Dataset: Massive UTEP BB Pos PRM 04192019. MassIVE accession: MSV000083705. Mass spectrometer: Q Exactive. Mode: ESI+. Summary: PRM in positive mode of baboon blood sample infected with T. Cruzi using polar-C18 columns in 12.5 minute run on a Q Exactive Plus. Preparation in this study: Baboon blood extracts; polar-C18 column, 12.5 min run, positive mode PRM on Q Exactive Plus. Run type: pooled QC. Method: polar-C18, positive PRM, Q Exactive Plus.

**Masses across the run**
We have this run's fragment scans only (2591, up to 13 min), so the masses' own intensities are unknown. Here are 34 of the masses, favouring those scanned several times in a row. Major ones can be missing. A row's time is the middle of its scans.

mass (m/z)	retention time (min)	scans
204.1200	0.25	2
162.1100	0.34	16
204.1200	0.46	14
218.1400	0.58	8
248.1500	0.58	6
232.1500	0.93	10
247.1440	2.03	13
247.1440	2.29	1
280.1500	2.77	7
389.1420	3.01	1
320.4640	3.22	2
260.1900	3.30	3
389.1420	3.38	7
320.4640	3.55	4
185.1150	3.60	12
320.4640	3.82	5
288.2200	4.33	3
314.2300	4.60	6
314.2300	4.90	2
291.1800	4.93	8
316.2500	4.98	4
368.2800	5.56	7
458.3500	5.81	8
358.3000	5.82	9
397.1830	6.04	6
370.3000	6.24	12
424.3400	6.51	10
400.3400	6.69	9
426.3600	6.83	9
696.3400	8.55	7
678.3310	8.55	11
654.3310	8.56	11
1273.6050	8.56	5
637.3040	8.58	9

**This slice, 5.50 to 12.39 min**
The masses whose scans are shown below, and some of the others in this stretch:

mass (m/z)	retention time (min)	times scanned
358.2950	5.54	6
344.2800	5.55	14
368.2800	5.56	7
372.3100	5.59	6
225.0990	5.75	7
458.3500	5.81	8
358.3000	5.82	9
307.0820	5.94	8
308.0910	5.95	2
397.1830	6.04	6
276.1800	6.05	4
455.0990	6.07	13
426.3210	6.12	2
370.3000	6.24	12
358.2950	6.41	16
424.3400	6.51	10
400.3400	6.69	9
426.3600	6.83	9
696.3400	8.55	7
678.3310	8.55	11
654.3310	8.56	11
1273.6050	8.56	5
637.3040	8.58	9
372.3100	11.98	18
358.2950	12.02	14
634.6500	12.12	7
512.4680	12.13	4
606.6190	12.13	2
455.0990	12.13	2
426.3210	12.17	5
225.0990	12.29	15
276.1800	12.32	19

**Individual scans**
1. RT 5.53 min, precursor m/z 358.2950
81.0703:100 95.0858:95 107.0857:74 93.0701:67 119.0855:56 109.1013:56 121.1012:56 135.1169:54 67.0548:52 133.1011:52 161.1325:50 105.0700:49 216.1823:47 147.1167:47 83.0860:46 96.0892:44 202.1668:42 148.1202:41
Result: Best ion formula, uncertain: C20H40NO4+. A better scan would help confirm this.
Fragment ions: 67.0548 C5H7+; 81.0703 C6H9+; 83.0860 C6H11+; 93.0701 C7H9+; 95.0858 C7H11+; 105.0700 C8H9+; 107.0857 C8H11+; 109.1013 C8H13+; 119.0855 C9H11+; 121.1012 C9H13+; 133.1011 C10H13+; 135.1169 C10H15+; 147.1167 C11H15+; 161.1325 C12H17+

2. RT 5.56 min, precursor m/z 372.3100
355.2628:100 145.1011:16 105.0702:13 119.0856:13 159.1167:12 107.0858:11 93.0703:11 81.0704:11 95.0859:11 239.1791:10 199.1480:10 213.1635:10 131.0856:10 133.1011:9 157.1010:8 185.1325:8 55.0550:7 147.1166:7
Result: Best ion formula, uncertain: C21H42NO4+. A better scan would help confirm this. Much of the strong signal is not assigned to this ion.

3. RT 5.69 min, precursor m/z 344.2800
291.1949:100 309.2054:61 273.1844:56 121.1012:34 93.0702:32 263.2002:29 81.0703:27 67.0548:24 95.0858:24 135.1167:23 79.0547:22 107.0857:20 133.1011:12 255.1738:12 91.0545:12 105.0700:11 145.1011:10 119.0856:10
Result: Ion formula C19H38NO4+; adduct and structure open. A better scan would help confirm this.
Fragment ions: 67.0548 C5H7+; 79.0547 C6H7+; 81.0703 C6H9+; 91.0545 C7H7+; 93.0702 C7H9+; 95.0858 C7H11+; 105.0700 C8H9+; 107.0857 C8H11+; 119.0856 C9H11+; 121.1012 C9H13+; 133.1011 C10H13+; 135.1167 C10H15+; 145.1011 C11H13+; 263.2002 C17H27O2+

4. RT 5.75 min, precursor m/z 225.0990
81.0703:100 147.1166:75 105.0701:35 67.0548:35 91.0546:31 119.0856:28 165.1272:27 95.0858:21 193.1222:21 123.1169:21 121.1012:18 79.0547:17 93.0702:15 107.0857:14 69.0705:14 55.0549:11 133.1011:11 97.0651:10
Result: Fragments with one fitting formula: 107.0857 C8H11+, 105.0701 C8H9+, 95.0858 C7H11+, 93.0702 C7H9+, 91.0546 C7H7+, 81.0703 C6H9+, 79.0547 C6H7+, 69.0705 C5H9+, 67.0548 C5H7+, 55.0549 C4H7+.

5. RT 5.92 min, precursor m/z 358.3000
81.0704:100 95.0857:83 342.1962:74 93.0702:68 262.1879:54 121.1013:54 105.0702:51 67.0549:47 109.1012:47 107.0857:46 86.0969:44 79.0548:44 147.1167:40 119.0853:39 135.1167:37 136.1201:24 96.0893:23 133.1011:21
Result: Fragments with one fitting formula: 121.1013 C9H13+, 107.0857 C8H11+, 105.0702 C8H9+, 95.0857 C7H11+, 93.0702 C7H9+, 86.0969 C5H12N+, 81.0704 C6H9+, 79.0548 C6H7+, 67.0549 C5H7+.

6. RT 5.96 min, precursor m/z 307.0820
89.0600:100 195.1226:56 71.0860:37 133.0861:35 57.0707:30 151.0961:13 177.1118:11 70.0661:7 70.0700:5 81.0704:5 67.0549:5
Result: Best ion formula, uncertain: C16H11N4O3+. The call may need more than this one scan.

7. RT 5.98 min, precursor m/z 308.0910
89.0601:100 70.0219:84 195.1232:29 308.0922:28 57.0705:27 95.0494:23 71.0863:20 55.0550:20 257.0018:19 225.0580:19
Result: Best ion formula, uncertain: C16H15NNaO4+. Another ion of the same compound would help confirm this.

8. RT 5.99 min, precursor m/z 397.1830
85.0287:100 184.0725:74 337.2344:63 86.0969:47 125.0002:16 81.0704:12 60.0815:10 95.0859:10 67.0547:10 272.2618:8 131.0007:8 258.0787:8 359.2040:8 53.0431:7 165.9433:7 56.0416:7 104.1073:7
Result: Fragments with one fitting formula: 104.1073 C5H14NO+, 95.0859 C7H11+, 86.0969 C5H12N+, 85.0287 C4H5O2+, 81.0704 C6H9+, 67.0547 C5H7+, 60.0815 C3H10N+.

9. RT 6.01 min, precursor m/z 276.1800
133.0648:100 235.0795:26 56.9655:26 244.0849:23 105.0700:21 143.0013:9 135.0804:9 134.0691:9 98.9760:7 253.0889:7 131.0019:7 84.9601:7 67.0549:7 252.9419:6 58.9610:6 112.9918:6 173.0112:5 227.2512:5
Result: Best ion formula, uncertain: C13H26NO5+. A better scan would help confirm this.
Fragment ions: 67.0549 C5H7+; 105.0700 C8H9+; 133.0648 C9H9O+; 135.0804 C9H11O+

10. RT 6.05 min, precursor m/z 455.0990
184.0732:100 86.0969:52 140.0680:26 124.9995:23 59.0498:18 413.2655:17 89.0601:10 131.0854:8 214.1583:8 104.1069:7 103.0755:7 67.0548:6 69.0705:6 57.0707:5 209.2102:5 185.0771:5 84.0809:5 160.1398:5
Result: Fragments with one fitting formula: 104.1069 C5H14NO+, 89.0601 C4H9O2+, 86.0969 C5H12N+, 84.0809 C5H10N+, 69.0705 C5H9+, 67.0548 C5H7+, 59.0498 C3H7O+, 57.0707 C4H9+.

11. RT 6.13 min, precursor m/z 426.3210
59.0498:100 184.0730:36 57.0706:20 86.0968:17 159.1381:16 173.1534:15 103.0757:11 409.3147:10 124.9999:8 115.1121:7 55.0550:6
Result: Fragments with one fitting formula: 86.0968 C5H12N+, 59.0498 C3H7O+, 57.0706 C4H9+, 55.0550 C4H7+.

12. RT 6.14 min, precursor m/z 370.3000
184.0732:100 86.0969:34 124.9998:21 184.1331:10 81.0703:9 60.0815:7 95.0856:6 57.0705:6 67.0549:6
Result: Fragments with one fitting formula: 95.0856 C7H11+, 86.0969 C5H12N+, 81.0703 C6H9+, 67.0549 C5H7+, 60.0815 C3H10N+, 57.0705 C4H9+.

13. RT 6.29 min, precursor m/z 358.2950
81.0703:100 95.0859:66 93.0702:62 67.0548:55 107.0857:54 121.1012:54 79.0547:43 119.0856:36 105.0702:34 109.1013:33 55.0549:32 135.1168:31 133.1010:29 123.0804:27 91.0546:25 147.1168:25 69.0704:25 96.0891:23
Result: Ion formula C20H40NO4+; adduct and structure open. A better scan would help confirm this.
Fragment ions: 55.0549 C4H7+; 67.0548 C5H7+; 69.0704 C5H9+; 79.0547 C6H7+; 81.0703 C6H9+; 91.0546 C7H7+; 93.0702 C7H9+; 95.0859 C7H11+; 105.0702 C8H9+; 107.0857 C8H11+; 109.1013 C8H13+; 119.0856 C9H11+; 121.1012 C9H13+; 123.0804 C8H11O+; 133.1010 C10H13+; 135.1168 C10H15+; 147.1168 C11H15+

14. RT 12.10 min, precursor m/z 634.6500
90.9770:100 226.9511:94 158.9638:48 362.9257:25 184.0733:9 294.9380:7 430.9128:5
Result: Reads as inorganic or metal-containing ion.

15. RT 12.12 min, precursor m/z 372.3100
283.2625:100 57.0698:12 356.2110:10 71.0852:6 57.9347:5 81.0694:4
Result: Best ion formula, uncertain: C21H42NO4+.
Fragment ions: 57.0698 C4H9+; 71.0852 C5H11+; 81.0694 C6H9+; 283.2625 C18H35O2+ (C3H7NO2 lost)

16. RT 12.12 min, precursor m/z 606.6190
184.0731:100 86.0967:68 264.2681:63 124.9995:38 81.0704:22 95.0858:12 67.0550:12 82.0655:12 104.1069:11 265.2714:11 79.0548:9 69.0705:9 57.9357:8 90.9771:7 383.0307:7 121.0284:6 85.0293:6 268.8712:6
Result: Fragments with one fitting formula: 104.1069 C5H14NO+, 95.0858 C7H11+, 86.0967 C5H12N+, 85.0293 C4H5O2+, 82.0655 C5H8N+, 81.0704 C6H9+, 79.0548 C6H7+, 69.0705 C5H9+, 67.0550 C5H7+.

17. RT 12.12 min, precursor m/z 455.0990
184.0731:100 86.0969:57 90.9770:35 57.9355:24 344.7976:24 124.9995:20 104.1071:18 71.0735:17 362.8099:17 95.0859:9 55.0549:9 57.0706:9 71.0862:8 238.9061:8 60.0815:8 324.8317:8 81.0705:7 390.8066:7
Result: Reads as inorganic or metal-containing ion. A better scan would help confirm this.

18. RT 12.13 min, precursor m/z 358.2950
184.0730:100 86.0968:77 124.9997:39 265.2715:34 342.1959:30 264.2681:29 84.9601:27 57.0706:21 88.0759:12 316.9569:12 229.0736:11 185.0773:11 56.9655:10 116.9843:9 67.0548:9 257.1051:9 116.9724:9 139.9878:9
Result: Fragments with one fitting formula: 88.0759 C4H10NO+, 86.0968 C5H12N+, 67.0548 C5H7+, 57.0706 C4H9+.

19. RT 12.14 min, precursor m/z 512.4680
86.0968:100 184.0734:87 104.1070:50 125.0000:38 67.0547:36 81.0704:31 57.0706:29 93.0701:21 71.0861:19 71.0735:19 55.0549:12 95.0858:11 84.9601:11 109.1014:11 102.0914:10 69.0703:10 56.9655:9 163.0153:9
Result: Fragments with one fitting formula: 109.1014 C8H13+, 104.1070 C5H14NO+, 95.0858 C7H11+, 93.0701 C7H9+, 86.0968 C5H12N+, 81.0704 C6H9+, 71.0861 C5H11+, 69.0703 C5H9+, 67.0547 C5H7+, 57.0706 C4H9+, 55.0549 C4H7+.

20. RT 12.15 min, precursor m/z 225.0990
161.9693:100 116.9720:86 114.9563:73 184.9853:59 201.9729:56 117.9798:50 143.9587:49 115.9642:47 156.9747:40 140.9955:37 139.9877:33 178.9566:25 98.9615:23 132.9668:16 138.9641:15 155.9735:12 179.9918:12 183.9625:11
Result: Reads as inorganic or metal-containing ion. A better scan would help confirm this.

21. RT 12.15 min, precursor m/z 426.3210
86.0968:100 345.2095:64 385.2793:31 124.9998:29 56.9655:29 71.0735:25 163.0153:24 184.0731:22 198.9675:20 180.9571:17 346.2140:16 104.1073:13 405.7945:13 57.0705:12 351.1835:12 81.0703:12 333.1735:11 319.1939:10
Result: Fragments with one fitting formula: 104.1073 C5H14NO+, 86.0968 C5H12N+, 81.0703 C6H9+, 57.0705 C4H9+.

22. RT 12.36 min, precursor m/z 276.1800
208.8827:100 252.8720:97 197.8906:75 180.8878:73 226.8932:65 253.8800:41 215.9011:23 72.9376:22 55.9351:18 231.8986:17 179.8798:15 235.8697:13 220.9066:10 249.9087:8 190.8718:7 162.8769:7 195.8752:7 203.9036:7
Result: Reads as inorganic or metal-containing ion.

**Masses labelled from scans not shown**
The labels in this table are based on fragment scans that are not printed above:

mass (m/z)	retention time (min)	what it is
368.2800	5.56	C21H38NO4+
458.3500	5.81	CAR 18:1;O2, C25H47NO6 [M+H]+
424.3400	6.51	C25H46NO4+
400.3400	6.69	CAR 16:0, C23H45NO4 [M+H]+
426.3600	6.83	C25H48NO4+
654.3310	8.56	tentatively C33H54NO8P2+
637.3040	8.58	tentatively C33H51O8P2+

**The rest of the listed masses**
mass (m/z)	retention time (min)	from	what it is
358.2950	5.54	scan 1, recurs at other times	tentatively C20H40NO4+ (perhaps background, or a peak's tail)
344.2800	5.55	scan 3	probably C19H38NO4+
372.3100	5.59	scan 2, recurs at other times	tentatively C21H42NO4+ (the spectrum may be mixed) (perhaps background, or a peak's tail)
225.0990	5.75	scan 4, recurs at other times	unassigned (perhaps background, or a peak's tail)
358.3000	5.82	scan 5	unassigned
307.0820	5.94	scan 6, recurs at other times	tentatively C16H11N4O3+ (perhaps background, or a peak's tail)
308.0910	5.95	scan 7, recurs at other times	tentatively C16H15NNaO4+ (perhaps background, or a peak's tail)
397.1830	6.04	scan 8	unassigned
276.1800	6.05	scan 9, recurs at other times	tentatively C13H26NO5+ (perhaps background, or a peak's tail)
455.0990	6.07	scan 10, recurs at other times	unassigned (perhaps background, or a peak's tail)
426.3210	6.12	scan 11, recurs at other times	unassigned (perhaps background, or a peak's tail)
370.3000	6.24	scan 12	unassigned
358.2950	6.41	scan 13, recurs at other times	probably C20H40NO4+ (perhaps background, or a peak's tail)
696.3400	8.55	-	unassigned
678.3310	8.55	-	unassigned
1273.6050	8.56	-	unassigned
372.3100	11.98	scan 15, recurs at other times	tentatively C21H42NO4+ (perhaps background, or a peak's tail)
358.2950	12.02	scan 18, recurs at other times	unassigned (perhaps background, or a peak's tail)
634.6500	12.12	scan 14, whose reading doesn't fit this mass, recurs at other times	unassigned (perhaps background, or a peak's tail)
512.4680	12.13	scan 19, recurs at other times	unassigned (perhaps background, or a peak's tail)
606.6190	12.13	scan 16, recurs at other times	unassigned (perhaps background, or a peak's tail)
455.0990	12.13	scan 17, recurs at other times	probably an inorganic or metal-containing ion (perhaps background, or a peak's tail)
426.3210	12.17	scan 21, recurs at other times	unassigned (perhaps background, or a peak's tail)
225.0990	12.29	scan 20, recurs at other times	probably an inorganic or metal-containing ion (perhaps background, or a peak's tail)
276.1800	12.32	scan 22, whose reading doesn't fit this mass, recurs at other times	unassigned (perhaps background, or a peak's tail)